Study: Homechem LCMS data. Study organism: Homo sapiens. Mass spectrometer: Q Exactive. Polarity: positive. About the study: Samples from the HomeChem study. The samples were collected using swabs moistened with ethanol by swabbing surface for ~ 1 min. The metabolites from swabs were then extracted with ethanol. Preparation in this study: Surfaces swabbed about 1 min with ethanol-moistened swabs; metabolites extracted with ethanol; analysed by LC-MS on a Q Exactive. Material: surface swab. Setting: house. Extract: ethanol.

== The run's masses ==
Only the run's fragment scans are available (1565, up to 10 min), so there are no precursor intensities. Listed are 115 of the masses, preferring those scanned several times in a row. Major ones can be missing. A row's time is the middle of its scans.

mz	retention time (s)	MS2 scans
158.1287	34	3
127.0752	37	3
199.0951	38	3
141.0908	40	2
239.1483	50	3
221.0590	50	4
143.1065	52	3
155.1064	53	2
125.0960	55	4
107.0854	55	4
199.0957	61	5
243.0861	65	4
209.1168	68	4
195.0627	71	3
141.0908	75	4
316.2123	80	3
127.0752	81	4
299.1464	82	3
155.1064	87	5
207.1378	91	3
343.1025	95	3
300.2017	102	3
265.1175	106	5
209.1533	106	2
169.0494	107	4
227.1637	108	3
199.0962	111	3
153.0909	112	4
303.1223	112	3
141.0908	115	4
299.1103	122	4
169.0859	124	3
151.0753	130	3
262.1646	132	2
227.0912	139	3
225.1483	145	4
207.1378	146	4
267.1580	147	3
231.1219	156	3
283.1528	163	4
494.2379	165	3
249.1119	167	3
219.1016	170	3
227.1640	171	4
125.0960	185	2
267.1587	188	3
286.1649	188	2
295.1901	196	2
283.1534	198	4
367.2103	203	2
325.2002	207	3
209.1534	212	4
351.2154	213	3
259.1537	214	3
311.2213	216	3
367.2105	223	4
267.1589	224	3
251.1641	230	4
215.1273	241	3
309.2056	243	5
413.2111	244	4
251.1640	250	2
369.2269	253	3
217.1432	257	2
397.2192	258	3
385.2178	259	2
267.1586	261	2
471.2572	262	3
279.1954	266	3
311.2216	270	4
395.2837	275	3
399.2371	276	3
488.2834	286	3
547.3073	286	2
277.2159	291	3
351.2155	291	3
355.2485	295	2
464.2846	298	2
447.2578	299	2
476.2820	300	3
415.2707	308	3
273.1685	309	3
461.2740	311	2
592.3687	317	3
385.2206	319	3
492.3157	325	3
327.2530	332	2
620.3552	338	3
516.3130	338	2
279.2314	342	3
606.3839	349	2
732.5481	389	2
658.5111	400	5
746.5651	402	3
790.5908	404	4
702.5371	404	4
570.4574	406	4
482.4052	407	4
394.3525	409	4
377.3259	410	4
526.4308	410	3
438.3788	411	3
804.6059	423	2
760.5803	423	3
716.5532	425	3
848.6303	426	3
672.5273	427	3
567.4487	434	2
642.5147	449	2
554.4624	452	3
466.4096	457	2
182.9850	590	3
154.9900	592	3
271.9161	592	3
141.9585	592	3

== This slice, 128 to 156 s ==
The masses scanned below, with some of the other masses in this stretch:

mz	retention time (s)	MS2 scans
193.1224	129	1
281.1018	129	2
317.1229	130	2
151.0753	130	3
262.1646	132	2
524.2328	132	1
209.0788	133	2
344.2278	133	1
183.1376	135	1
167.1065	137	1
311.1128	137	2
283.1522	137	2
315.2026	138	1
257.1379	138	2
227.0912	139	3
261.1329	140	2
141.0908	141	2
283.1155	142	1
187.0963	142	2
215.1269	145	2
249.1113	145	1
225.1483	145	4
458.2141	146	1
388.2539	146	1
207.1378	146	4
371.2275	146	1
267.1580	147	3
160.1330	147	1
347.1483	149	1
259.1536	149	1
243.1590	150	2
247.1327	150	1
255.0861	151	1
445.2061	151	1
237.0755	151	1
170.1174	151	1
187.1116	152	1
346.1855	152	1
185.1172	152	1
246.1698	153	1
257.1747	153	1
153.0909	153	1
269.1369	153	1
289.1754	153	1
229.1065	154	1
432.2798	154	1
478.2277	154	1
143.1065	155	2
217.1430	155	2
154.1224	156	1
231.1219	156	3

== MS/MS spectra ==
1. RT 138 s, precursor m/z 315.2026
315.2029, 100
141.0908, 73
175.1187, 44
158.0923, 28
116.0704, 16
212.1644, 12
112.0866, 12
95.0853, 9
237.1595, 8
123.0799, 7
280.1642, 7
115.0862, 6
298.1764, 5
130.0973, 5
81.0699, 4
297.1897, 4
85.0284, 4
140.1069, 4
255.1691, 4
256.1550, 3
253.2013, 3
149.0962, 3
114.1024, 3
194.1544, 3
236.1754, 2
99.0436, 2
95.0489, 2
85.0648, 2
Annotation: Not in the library, but it fragments like a known compound (CCCC=CC(=O)NC(CCCNC(=N)N)C(=O)O) offset by +44.0262 = +C2H4O. Formula C14H26N4O4, [M+H]+. The scaffold is a hypothesis.
Assigned peaks:
- 315.2029 C14H27N4O4+ precursor
- 298.1764 C14H24N3O4+ (loss of NH3)
- 256.1550 C13H22NO4+ (loss of CH5N3)
- 255.1691 C13H23N2O3+ (loss of CH4N2O)
- 237.1595 C13H21N2O2+ (loss of CH6N2O2)
- 212.1644 C12H22NO2+
- 175.1187 C6H15N4O2+
- 158.0923 C6H12N3O2+
- 141.0908 C8H13O2+
- 130.0973 C5H12N3O+
- 123.0799 C8H11O+
- 116.0704 C5H10NO2+
- 115.0862 C5H11N2O+
- 114.1024 C5H12N3+
- 112.0866 C5H10N3+

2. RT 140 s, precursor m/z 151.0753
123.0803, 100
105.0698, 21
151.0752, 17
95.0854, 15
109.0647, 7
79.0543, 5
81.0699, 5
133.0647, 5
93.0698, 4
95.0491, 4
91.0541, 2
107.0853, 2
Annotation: Composition C9H11O2+; not identified further. Estimated probability 1.00.
Assigned peaks:
- 151.0752 C9H11O2+ precursor
- 133.0647 C9H9O+ (loss of H2O)
- 123.0803 C8H11O+ (loss of CO)
- 109.0647 C7H9O+ (loss of C2H2O)
- 105.0698 C8H9+ (loss of CH2O2)
- 95.0854 C7H11+ (loss of C2O2)
- 93.0698 C7H9+ (loss of C2H2O2)
- 81.0699 C6H9+ (loss of C3H2O2)
- 79.0543 C6H7+ (loss of C3H4O2)

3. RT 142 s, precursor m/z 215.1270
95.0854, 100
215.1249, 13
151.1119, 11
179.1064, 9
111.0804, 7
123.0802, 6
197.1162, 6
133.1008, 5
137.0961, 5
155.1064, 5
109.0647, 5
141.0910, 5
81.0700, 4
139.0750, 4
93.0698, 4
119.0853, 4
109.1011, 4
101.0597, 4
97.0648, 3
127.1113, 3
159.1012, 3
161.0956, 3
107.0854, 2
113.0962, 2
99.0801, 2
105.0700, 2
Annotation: Composition C11H19O4+; not identified further. Estimated probability 0.99.
Assigned peaks:
- 197.1162 C11H17O3+ (loss of H2O)
- 179.1064 C11H15O2+ (loss of 2 H2O)
- 155.1064 C9H15O2+ (loss of C2H4O2)
- 151.1119 C10H15O+ (loss of CH2O2 + H2O)
- 141.0910 C8H13O2+ (loss of C3H6O2)
- 139.0750 C8H11O2+ (loss of C3H8O2)
- 137.0961 C9H13O+ (loss of C2H6O3)
- 133.1008 C10H13+
- 123.0802 C8H11O+ (loss of C3H8O3)
- 111.0804 C7H11O+
- 109.0647 C7H9O+
- 95.0854 C7H11+
- 81.0700 C6H9+

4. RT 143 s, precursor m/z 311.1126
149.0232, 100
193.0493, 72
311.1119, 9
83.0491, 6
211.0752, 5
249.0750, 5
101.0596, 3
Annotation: Likely formula C15H18O7 ([M+H]+, ion C15H19O7+). Estimated probability 0.85.
Assigned peaks:
- 311.1119 C15H19O7+ precursor
- 249.0750 C13H13O5+ (loss of C2H6O2)
- 211.0752 C14H11O2+
- 193.0493 C10H9O4+
- 149.0232 C8H5O3+
- 83.0491 C5H7O+

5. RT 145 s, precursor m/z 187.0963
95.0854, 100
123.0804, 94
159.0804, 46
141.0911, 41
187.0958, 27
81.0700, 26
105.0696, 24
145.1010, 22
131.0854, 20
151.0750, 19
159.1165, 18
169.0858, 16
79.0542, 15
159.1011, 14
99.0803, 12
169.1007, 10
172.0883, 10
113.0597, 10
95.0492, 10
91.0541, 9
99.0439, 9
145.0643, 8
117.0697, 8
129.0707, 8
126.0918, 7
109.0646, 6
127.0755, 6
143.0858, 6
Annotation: Composition C9H15O4+; not identified further. Estimated probability 1.00.
Assigned peaks:
- 187.0958 C9H15O4+ precursor
- 169.0858 C9H13O3+ (loss of H2O)
- 159.1011 C8H15O3+ (loss of CO)
- 151.0750 C9H11O2+ (loss of 2 H2O)
- 141.0911 C8H13O2+ (loss of CH2O2)
- 127.0755 C7H11O2+ (loss of C2H4O2)
- 123.0804 C8H11O+ (loss of CH2O2 + H2O)
- 113.0597 C6H9O2+ (loss of C3H6O2)
- 109.0646 C7H9O+ (loss of C2H6O3)
- 105.0696 C8H9+
- 99.0803 C6H11O+ (loss of C3H4O3)
- 99.0439 C5H7O2+ (loss of C4H8O2)
- 95.0854 C7H11+ (loss of C2H4O4)
- 95.0492 C6H7O+ (loss of C3H8O3)
- 91.0541 C7H7+
- 81.0700 C6H9+
- 79.0542 C6H7+

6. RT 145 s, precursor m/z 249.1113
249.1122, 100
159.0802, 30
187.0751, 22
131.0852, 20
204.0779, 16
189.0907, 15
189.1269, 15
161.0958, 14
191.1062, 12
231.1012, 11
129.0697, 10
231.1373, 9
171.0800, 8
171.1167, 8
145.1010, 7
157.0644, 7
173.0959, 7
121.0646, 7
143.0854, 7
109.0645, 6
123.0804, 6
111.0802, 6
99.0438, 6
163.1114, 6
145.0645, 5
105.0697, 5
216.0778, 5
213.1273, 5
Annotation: Composition C14H17O4+; not identified further. Estimated probability 1.00.
Assigned peaks:
- 249.1122 C14H17O4+ precursor
- 231.1012 C14H15O3+ (loss of H2O)
- 216.0778 C13H12O3+•
- 204.0779 C12H12O3+•
- 191.1062 C12H15O2+ (loss of C2H2O2)
- 189.0907 C12H13O2+ (loss of C2H4O2)
- 187.0751 C12H11O2+ (loss of C2H6O2)
- 173.0959 C12H13O+ (loss of C2H4O3)
- 171.1167 C13H15+ (loss of CH2O4)
- 171.0800 C12H11O+ (loss of C2H6O3)
- 163.1114 C11H15O+ (loss of C3H2O3)
- 161.0958 C11H13O+ (loss of C3H4O3)
- 159.0802 C11H11O+ (loss of C3H6O3)
- 157.0644 C11H9O+ (loss of C3H8O3)
- 145.1010 C11H13+
- 145.0645 C10H9O+
- 143.0854 C11H11+
- 131.0852 C10H11+
- 129.0697 C10H9+
- 123.0804 C8H11O+
- 121.0646 C8H9O+
- 111.0802 C7H11O+
- 109.0645 C7H9O+
- 105.0697 C8H9+
- 99.0438 C5H7O2+

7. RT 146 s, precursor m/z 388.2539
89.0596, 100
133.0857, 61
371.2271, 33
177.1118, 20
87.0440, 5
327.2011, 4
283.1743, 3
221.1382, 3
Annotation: C16H34O9, seen as [M+NH4]+; assigned to Octaethylene glycol, OCCOCCOCCOCCOCCOCCOCCOCCO. Estimated probability 0.92. Likely class: Organooxygen compounds.
Ranked candidates for C16H34O9 [M+NH4]+:
- Octaethylene glycol, OCCOCCOCCOCCOCCOCCOCCOCCO (0.92)
- not listed (0.08)
Assigned peaks:
- 371.2271 C16H35O9+ (loss of NH3)
- 177.1118 C8H17O4+ from *CCOCCOCCOCCO
- 133.0857 C6H13O3+ from *CCOCCOCCO
- 89.0596 C4H9O2+ from *CCOCCO
- 87.0440 C4H7O2+

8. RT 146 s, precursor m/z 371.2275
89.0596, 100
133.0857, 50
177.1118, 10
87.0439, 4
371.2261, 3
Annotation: Elutes with scan 7, and the two masses fit one molecule, C16H34O9, as [M+NH4]+ there and [M+H]+ here. The ion is then C16H35O9+.
Assigned peaks:
- 371.2261 C16H35O9+ precursor
- 177.1118 C8H17O4+
- 133.0857 C6H13O3+
- 89.0596 C4H9O2+

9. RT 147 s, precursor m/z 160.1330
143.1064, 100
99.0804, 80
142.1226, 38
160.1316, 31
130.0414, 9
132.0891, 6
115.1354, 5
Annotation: Composition C8H18NO2+; not identified further. Estimated probability 1.00.
Assigned peaks:
- 160.1316 C8H18NO2+ precursor
- 143.1064 C8H15O2+ (loss of NH3)
- 142.1226 C8H16NO+ (loss of H2O)
- 99.0804 C6H11O+ (loss of C2H7NO)

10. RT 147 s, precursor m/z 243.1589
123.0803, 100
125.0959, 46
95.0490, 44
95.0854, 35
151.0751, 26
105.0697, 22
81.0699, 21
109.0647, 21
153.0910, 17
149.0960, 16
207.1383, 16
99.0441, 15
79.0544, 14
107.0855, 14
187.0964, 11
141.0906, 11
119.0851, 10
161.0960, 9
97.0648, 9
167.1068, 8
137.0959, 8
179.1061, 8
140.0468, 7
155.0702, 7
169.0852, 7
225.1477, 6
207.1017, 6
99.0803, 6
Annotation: Likely formula C13H22O4 ([M+H]+, ion C13H23O4+). Estimated probability 0.88.
Assigned peaks:
- 225.1477 C13H21O3+ (loss of H2O)
- 207.1383 C13H19O2+ (loss of 2 H2O)
- 187.0964 C9H15O4+ (loss of C4H8)
- 179.1061 C11H15O2+
- 169.0852 C9H13O3+ (loss of C4H10O)
- 167.1068 C10H15O2+ (loss of C3H8O2)
- 161.0960 C11H13O+
- 155.0702 C8H11O3+ (loss of C5H12O)
- 153.0910 C9H13O2+ (loss of C4H10O2)
- 149.0960 C10H13O+
- 141.0906 C8H13O2+
- 137.0959 C9H13O+
- 123.0803 C8H11O+
- 119.0851 C9H11+
- 109.0647 C7H9O+
- 107.0855 C8H11+
- 105.0697 C8H9+
- 99.0803 C6H11O+
- 99.0441 C5H7O2+
- 97.0648 C6H9O+
- 95.0854 C7H11+
- 95.0490 C6H7O+
- 81.0699 C6H9+
- 79.0544 C6H7+

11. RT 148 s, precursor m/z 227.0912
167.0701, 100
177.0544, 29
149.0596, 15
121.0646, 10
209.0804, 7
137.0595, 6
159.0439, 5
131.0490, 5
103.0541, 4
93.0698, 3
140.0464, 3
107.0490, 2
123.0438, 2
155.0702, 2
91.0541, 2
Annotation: Likely formula C11H14O5 ([M+H]+, ion C11H15O5+). Estimated probability 0.98.
Assigned peaks:
- 209.0804 C11H13O4+ (loss of H2O)
- 177.0544 C10H9O3+
- 167.0701 C9H11O3+ (loss of C2H4O2)
- 159.0439 C10H7O2+
- 149.0596 C9H9O2+ (loss of C2H6O3)
- 137.0595 C8H9O2+ (loss of C3H6O3)
- 131.0490 C9H7O+
- 121.0646 C8H9O+

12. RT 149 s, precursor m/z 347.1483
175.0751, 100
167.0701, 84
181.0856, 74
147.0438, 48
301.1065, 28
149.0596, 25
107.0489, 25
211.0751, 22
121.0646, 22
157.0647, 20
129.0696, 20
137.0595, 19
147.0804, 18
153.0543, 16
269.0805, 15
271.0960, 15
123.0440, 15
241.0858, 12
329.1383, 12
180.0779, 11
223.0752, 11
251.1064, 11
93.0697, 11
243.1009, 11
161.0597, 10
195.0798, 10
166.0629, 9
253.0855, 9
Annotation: Composition C19H23O6+; not identified further. Estimated probability 1.00.
Assigned peaks:
- 329.1383 C19H21O5+ (loss of H2O)
- 301.1065 C17H17O5+ (loss of C2H6O)
- 271.0960 C16H15O4+ (loss of C3H8O2)
- 269.0805 C16H13O4+
- 253.0855 C16H13O3+
- 251.1064 C17H15O2+
- 243.1009 C15H15O3+
- 241.0858 C15H13O3+
- 211.0751 C14H11O2+
- 195.0798 C14H11O+
- 181.0856 C10H13O3+
- 180.0779 C10H12O3+•
- 175.0751 C11H11O2+
- 167.0701 C9H11O3+
- 161.0597 C10H9O2+
- 157.0647 C11H9O+
- 153.0543 C8H9O3+
- 149.0596 C9H9O2+
- 147.0804 C10H11O+
- 147.0438 C9H7O2+
- 137.0595 C8H9O2+
- 129.0696 C10H9+
- 123.0440 C7H7O2+
- 121.0646 C8H9O+
- 107.0489 C7H7O+
- 93.0697 C7H9+

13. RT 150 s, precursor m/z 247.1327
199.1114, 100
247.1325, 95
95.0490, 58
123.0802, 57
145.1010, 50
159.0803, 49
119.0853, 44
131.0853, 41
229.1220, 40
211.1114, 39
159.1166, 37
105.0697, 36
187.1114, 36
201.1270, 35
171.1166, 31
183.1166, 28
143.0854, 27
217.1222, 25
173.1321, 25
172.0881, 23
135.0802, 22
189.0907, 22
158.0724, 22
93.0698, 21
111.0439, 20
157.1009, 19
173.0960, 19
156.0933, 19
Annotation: Composition C15H19O3+; not identified further. Estimated probability 1.00.
Assigned peaks:
- 247.1325 C15H19O3+ precursor
- 229.1220 C15H17O2+ (loss of H2O)
- 217.1222 C14H17O2+ (loss of CH2O)
- 211.1114 C15H15O+ (loss of 2 H2O)
- 201.1270 C14H17O+ (loss of CH2O2)
- 199.1114 C14H15O+ (loss of CH4O2)
- 189.0907 C12H13O2+ (loss of C3H6O)
- 187.1114 C13H15O+ (loss of C2H4O2)
- 183.1166 C14H15+ (loss of CH2O2 + H2O)
- 173.1321 C13H17+ (loss of C2H2O3)
- 173.0960 C12H13O+ (loss of C3H6O2)
- 172.0881 C12H12O+•
- 171.1166 C13H15+ (loss of C2H4O3)
- 159.1166 C12H15+ (loss of C3H4O3)
- 159.0803 C11H11O+ (loss of C4H8O2)
- 158.0724 C11H10O+•
- 157.1009 C12H13+ (loss of C3H6O3)
- 156.0933 C12H12+•
- 145.1010 C11H13+
- 143.0854 C11H11+
- 131.0853 C10H11+
- 123.0802 C8H11O+
- 119.0853 C9H11+
- 111.0439 C6H7O2+
- 105.0697 C8H9+
- 95.0490 C6H7O+
- 93.0698 C7H9+

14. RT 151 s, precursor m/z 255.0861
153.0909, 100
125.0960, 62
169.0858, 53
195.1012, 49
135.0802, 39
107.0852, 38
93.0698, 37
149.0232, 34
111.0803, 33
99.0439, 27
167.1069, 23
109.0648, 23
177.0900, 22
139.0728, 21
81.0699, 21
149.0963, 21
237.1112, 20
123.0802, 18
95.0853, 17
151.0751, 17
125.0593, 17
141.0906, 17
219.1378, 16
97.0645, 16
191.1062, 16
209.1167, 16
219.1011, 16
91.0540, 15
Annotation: Likely formula C12H14O6 ([M+H]+, ion C12H15O6+). Estimated probability 0.84.
Ranked candidates for C12H14O6 [M+H]+:
- bis(2-hydroxyethyl) benzene-1,2-dicarboxylate, O=C(OCCO)c1ccccc1C(=O)OCCO (0.08)
- Bis(2-Hydroxyethyl) terephthalate, O=C(OCCO)c1ccc(C(=O)OCCO)cc1 (0.04)
- not listed (0.88)
Assigned peaks:
- 177.0900 C11H13O2+ (loss of CH2O4)
- 169.0858 C9H13O3+ (loss of C3H2O3)
- 167.1069 C10H15O2+ (loss of C2O4)
- 153.0909 C9H13O2+
- 151.0751 C9H11O2+
- 149.0963 C10H13O+
- 149.0232 C8H5O3+
- 141.0906 C8H13O2+
- 125.0593 C7H9O2+
- 123.0802 C8H11O+
- 111.0803 C7H11O+
- 109.0648 C7H9O+
- 107.0852 C8H11+
- 99.0439 C5H7O2+
- 97.0645 C6H9O+
- 95.0853 C7H11+
- 93.0698 C7H9+
- 91.0540 C7H7+
- 81.0699 C6H9+

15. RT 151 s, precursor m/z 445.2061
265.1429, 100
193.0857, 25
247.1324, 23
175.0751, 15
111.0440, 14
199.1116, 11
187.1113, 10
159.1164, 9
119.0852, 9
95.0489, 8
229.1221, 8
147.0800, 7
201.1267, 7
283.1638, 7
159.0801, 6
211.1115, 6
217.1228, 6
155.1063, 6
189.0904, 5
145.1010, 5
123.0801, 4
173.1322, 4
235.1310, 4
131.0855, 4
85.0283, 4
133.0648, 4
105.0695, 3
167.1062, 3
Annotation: Level 2: C21H32O10 | [M+H]+ | CC(C=CC1(O)C2(C)COC1(C)CC(OC1OC(CO)C(O)C(O)C1O)C2)=CC(=O)O Stereochemistry is not determined. Belongs to Lipids and lipid-like molecules > Prenol lipids.
Assigned peaks:
- 265.1429 C15H21O4+
- 247.1324 C15H19O3+
- 229.1221 C15H17O2+
- 217.1228 C14H17O2+
- 211.1115 C15H15O+
- 201.1267 C14H17O+
- 199.1116 C14H15O+
- 193.0857 C11H13O3+
- 189.0904 C12H13O2+
- 187.1113 C13H15O+
- 175.0751 C11H11O2+
- 173.1322 C13H17+
- 159.1164 C12H15+
- 159.0801 C11H11O+
- 147.0800 C10H11O+
- 145.1010 C11H13+
- 133.0648 C9H9O+
- 131.0855 C10H11+
- 123.0801 C8H11O+
- 119.0852 C9H11+
- 111.0440 C6H7O2+
- 105.0695 C8H9+
- 95.0489 C6H7O+
- 85.0283 C4H5O2+

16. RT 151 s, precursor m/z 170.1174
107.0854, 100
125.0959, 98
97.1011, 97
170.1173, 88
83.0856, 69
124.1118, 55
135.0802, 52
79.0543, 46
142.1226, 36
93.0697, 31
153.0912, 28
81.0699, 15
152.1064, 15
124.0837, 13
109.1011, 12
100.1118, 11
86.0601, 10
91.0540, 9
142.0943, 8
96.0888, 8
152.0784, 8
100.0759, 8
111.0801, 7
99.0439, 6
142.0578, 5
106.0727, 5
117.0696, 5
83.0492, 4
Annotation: Composition C9H16NO2+; not identified further. Estimated probability 1.00.
Ranked candidates for C9H17NO3 [M+H-H2O]+:
- 9-amino-9-oxononanoic acid, NC(=O)CCCCCCCC(=O)O (0.10)
- not listed (0.90)
Assigned peaks:
- 170.1173 C9H16NO2+ precursor
- 153.0912 C9H13O2+ (loss of NH3)
- 152.1064 C9H14NO+ (loss of H2O)
- 142.1226 C8H16NO+ (loss of CO)
- 124.1118 C8H14N+ (loss of CH2O2)
- 117.0696 C9H9+ (loss of 2 H2O + NH3)
- 111.0801 C7H11O+ (loss of C2H5NO)
- 109.1011 C8H13+ (loss of CH3NO2)
- 107.0854 C8H11+ (loss of CH5NO2)
- 100.1118 C6H14N+ (loss of C3H2O2)
- 100.0759 C5H10NO+ (loss of C4H6O)
- 99.0439 C5H7O2+ (loss of C4H9N)
- 97.1011 C7H13+ (loss of C2H3NO2)
- 93.0697 C7H9+ (loss of C2H7NO2)
- 91.0540 C7H7+
- 86.0601 C4H8NO+ (loss of C5H8O)
- 83.0856 C6H11+ (loss of C3H5NO2)
- 83.0492 C5H7O+ (loss of C4H9NO)
- 81.0699 C6H9+ (loss of C3H7NO2)
- 79.0543 C6H7+ (loss of C3H9NO2)

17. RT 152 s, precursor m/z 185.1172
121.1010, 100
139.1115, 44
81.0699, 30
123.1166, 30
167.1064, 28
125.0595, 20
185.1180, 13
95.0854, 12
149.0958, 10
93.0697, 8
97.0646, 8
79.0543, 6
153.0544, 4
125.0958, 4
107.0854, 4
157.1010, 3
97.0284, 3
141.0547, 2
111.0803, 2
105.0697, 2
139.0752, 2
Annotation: Composition C10H17O3+; not identified further. Estimated probability 1.00.
Assigned peaks:
- 185.1180 C10H17O3+ precursor
- 167.1064 C10H15O2+ (loss of H2O)
- 149.0958 C10H13O+ (loss of 2 H2O)
- 139.1115 C9H15O+ (loss of CH2O2)
- 125.0595 C7H9O2+ (loss of C3H8O)
- 123.1166 C9H15+ (loss of CH2O3)
- 121.1010 C9H13+ (loss of CH2O2 + H2O)
- 97.0646 C6H9O+ (loss of C4H8O2)
- 95.0854 C7H11+ (loss of C3H6O3)
- 93.0697 C7H9+ (loss of C3H8O3)
- 81.0699 C6H9+
- 79.0543 C6H7+

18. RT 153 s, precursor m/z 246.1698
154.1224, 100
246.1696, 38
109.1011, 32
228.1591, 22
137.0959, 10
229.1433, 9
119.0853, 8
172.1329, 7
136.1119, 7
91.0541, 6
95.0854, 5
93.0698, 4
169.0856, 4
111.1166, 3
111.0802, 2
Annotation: Composition C12H24NO4+; not identified further. Estimated probability 1.00.
Assigned peaks:
- 246.1696 C12H24NO4+ precursor
- 229.1433 C12H21O4+ (loss of NH3)
- 228.1591 C12H22NO3+ (loss of H2O)
- 172.1329 C9H18NO2+ (loss of C3H6O2)
- 169.0856 C9H13O3+
- 154.1224 C9H16NO+ (loss of C3H8O3)
- 137.0959 C9H13O+
- 136.1119 C9H14N+
- 119.0853 C9H11+
- 109.1011 C8H13+
- 95.0854 C7H11+
- 93.0698 C7H9+
- 91.0541 C7H7+

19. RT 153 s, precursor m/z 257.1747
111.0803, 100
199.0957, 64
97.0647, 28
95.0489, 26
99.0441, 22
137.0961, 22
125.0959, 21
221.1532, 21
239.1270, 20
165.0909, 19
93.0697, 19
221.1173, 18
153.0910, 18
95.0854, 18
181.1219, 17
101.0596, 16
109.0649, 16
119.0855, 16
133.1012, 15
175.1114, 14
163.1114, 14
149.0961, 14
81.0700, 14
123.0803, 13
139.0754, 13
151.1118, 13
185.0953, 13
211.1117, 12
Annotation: Composition C14H25O4+; not identified further. Estimated probability 0.94.
Assigned peaks:
- 221.1532 C14H21O2+ (loss of 2 H2O)
- 199.0957 C10H15O4+ (loss of C4H10)
- 181.1219 C11H17O2+ (loss of C3H8O2)
- 175.1114 C12H15O+
- 163.1114 C11H15O+
- 153.0910 C9H13O2+
- 151.1118 C10H15O+
- 139.0754 C8H11O2+
- 137.0961 C9H13O+
- 133.1012 C10H13+
- 123.0803 C8H11O+
- 119.0855 C9H11+
- 111.0803 C7H11O+
- 109.0649 C7H9O+
- 101.0596 C5H9O2+
- 99.0441 C5H7O2+
- 97.0647 C6H9O+
- 95.0854 C7H11+
- 95.0489 C6H7O+
- 93.0697 C7H9+
- 81.0700 C6H9+

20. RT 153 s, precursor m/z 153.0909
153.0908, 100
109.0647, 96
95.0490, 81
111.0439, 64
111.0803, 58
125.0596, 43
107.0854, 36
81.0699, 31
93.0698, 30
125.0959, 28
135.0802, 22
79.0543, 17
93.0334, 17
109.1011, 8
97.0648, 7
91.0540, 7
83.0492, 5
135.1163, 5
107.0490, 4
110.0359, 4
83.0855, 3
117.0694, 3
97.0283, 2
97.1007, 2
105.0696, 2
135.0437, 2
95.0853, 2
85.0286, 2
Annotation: Composition C9H13O2+; not identified further. Estimated probability 1.00.
Assigned peaks:
- 153.0908 C9H13O2+ precursor
- 125.0596 C7H9O2+ (loss of C2H4)
- 111.0803 C7H11O+ (loss of C2H2O)
- 111.0439 C6H7O2+ (loss of C3H6)
- 109.1011 C8H13+ (loss of CO2)
- 109.0647 C7H9O+ (loss of C2H4O)
- 107.0854 C8H11+ (loss of CH2O2)
- 107.0490 C7H7O+ (loss of C2H6O)
- 97.0648 C6H9O+ (loss of C3H4O)
- 95.0490 C6H7O+ (loss of C3H6O)
- 93.0698 C7H9+ (loss of C2H4O2)
- 93.0334 C6H5O+ (loss of C3H8O)
- 91.0540 C7H7+ (loss of C2H6O2)
- 83.0492 C5H7O+ (loss of C4H6O)
- 81.0699 C6H9+ (loss of C3H4O2)
- 79.0543 C6H7+ (loss of C3H6O2)

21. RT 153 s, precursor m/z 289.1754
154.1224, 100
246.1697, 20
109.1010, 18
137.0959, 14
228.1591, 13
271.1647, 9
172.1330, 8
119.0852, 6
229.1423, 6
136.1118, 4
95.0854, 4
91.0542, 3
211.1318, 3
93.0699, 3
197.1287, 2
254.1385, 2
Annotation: Likely formula C13H24N2O5 ([M+H]+, ion C13H25N2O5+). Estimated probability 0.91.
Assigned peaks:
- 271.1647 C13H23N2O4+ (loss of H2O)
- 246.1697 C12H24NO4+ (loss of HNCO)
- 229.1423 C12H21O4+ (loss of CH4N2O)
- 228.1591 C12H22NO3+ (loss of CH3NO2)
- 172.1330 C9H18NO2+
- 154.1224 C9H16NO+
- 137.0959 C9H13O+
- 136.1118 C9H14N+
- 119.0852 C9H11+
- 109.1010 C8H13+

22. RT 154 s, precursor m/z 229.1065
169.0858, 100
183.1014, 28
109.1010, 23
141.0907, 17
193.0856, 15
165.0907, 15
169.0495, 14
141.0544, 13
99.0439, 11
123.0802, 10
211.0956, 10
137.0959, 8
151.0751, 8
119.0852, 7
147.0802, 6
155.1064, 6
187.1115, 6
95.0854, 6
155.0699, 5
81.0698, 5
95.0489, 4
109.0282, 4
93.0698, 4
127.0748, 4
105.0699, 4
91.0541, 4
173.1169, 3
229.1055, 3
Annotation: Likely formula C11H16O5 ([M+H]+, ion C11H17O5+). Estimated probability 0.88.
Assigned peaks:
- 229.1055 C11H17O5+ precursor
- 211.0956 C11H15O4+ (loss of H2O)
- 193.0856 C11H13O3+ (loss of 2 H2O)
- 183.1014 C10H15O3+ (loss of CH2O2)
- 169.0858 C9H13O3+ (loss of C2H4O2)
- 169.0495 C8H9O4+ (loss of C3H8O)
- 165.0907 C10H13O2+ (loss of CH2O2 + H2O)
- 155.1064 C9H15O2+ (loss of C2H2O3)
- 155.0699 C8H11O3+ (loss of C3H6O2)
- 151.0751 C9H11O2+ (loss of C2H6O3)
- 147.0802 C10H11O+
- 141.0907 C8H13O2+ (loss of C3H4O3)
- 141.0544 C7H9O3+ (loss of C4H8O2)
- 137.0959 C9H13O+ (loss of C2H4O4)
- 123.0802 C8H11O+
- 119.0852 C9H11+
- 109.1010 C8H13+
- 109.0282 C6H5O2+
- 99.0439 C5H7O2+
- 95.0854 C7H11+
- 95.0489 C6H7O+
- 81.0698 C6H9+

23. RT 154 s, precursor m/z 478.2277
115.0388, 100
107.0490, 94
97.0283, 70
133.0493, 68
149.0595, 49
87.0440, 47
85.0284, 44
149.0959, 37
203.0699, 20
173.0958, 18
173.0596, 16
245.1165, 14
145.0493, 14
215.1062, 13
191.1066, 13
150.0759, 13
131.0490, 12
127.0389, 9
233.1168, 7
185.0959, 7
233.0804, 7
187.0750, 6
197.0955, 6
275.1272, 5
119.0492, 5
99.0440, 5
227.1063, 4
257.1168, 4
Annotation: C21H32O11, [M+NH4]+, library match (level 2). SMILES CC(CCc1ccc(O)cc1)OC1OC(COC2OCC(O)(CO)C2O)C(O)C(O)C1O No standard was run, so an isomer is possible. Compound class: Lipids and lipid-like molecules / Fatty Acyls.
Assigned peaks:
- 257.1168 C16H17O3+
- 245.1165 C15H17O3+
- 233.1168 C14H17O3+
- 233.0804 C13H13O4+
- 215.1062 C14H15O2+
- 203.0699 C12H11O3+
- 197.0955 C14H13O+
- 191.1066 C12H15O2+
- 187.0750 C12H11O2+
- 185.0959 C13H13O+
- 173.0958 C12H13O+
- 173.0596 C11H9O2+
- 150.0759 C5H12NO4+
- 149.0959 C10H13O+
- 149.0595 C9H9O2+
- 145.0493 C6H9O4+
- 133.0493 C5H9O4+
- 131.0490 C9H7O+
- 127.0389 C6H7O3+
- 115.0388 C5H7O3+
- 107.0490 C7H7O+
- 97.0283 C5H5O2+
- 87.0440 C4H7O2+
- 85.0284 C4H5O2+

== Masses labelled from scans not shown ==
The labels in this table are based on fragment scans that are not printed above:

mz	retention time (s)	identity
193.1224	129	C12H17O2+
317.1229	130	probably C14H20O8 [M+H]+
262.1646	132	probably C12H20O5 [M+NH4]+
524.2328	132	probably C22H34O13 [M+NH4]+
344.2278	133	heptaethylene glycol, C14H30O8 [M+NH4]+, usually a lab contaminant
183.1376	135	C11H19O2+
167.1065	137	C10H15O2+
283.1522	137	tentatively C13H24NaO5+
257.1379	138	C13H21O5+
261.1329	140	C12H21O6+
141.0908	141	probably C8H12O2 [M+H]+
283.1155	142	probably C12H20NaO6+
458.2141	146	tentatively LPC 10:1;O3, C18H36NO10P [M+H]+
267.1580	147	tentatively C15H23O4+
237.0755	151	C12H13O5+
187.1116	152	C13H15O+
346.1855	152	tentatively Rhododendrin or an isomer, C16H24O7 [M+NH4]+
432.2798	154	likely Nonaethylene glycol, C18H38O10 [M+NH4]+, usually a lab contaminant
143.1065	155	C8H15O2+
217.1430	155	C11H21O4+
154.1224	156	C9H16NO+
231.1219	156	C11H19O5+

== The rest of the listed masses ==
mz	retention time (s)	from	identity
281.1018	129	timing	probably [M+H-2H2O]+ of the molecule that gives 317.1229 (C14H20O8)
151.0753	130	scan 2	C9H11O2+
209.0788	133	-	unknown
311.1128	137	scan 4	probably C15H18O7 [M+H]+
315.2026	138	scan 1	probably C14H26N4O4 [M+H]+
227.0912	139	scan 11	probably C11H14O5 [M+H]+
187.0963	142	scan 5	C9H15O4+
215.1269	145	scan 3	C11H19O4+
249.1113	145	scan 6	C14H17O4+
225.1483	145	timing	probably [M+H-H2O]+ of the molecule that gives 243.1590 (C13H22O4)
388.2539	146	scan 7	Octaethylene glycol, C16H34O9 [M+NH4]+, usually a lab contaminant
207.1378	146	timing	probably [M+H-2H2O]+ of the molecule that gives 243.1590 (C13H22O4)
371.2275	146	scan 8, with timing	probably [M+H]+ of the molecule that gives 388.2539 (Octaethylene glycol), usually a lab contaminant
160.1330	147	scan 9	C8H18NO2+
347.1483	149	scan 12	C19H23O6+
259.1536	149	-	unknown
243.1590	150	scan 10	probably C13H22O4 [M+H]+
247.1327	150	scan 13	C15H19O3+
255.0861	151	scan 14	probably C12H14O6 [M+H]+
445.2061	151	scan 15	putatively CC(C=CC1(O)C2(C)COC1(C)CC(OC1OC(CO)C(O)C(O)C1O)C2)=CC(=O)O or an isomer, C21H32O10 [M+H]+
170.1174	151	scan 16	C9H16NO2+
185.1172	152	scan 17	C10H17O3+
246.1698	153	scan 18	C12H24NO4+
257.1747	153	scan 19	C14H25O4+
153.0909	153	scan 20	C9H13O2+
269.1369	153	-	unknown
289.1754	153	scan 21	probably C13H24N2O5 [M+H]+
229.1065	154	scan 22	probably C11H16O5 [M+H]+
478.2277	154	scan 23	putatively CC(CCc1ccc(O)cc1)OC1OC(COC2OCC(O)(CO)C2O)C(O)C(O)C1O or an isomer, C21H32O11 [M+NH4]+

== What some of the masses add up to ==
- At 130 s, 2 masses probably come from one molecule, C14H20O8: 317.1229 [M+H]+ and 281.1018 [M+H-2H2O]+.
- At 146 s, 2 masses probably come from one molecule, Octaethylene glycol (C16H34O9), usually a lab contaminant: 388.2539 [M+NH4]+ and 371.2275 [M+H]+.
- At 150 s, 3 masses probably come from one molecule, C13H22O4: 243.1590 [M+H]+, 225.1483 [M+H-H2O]+ and 207.1378 [M+H-2H2O]+.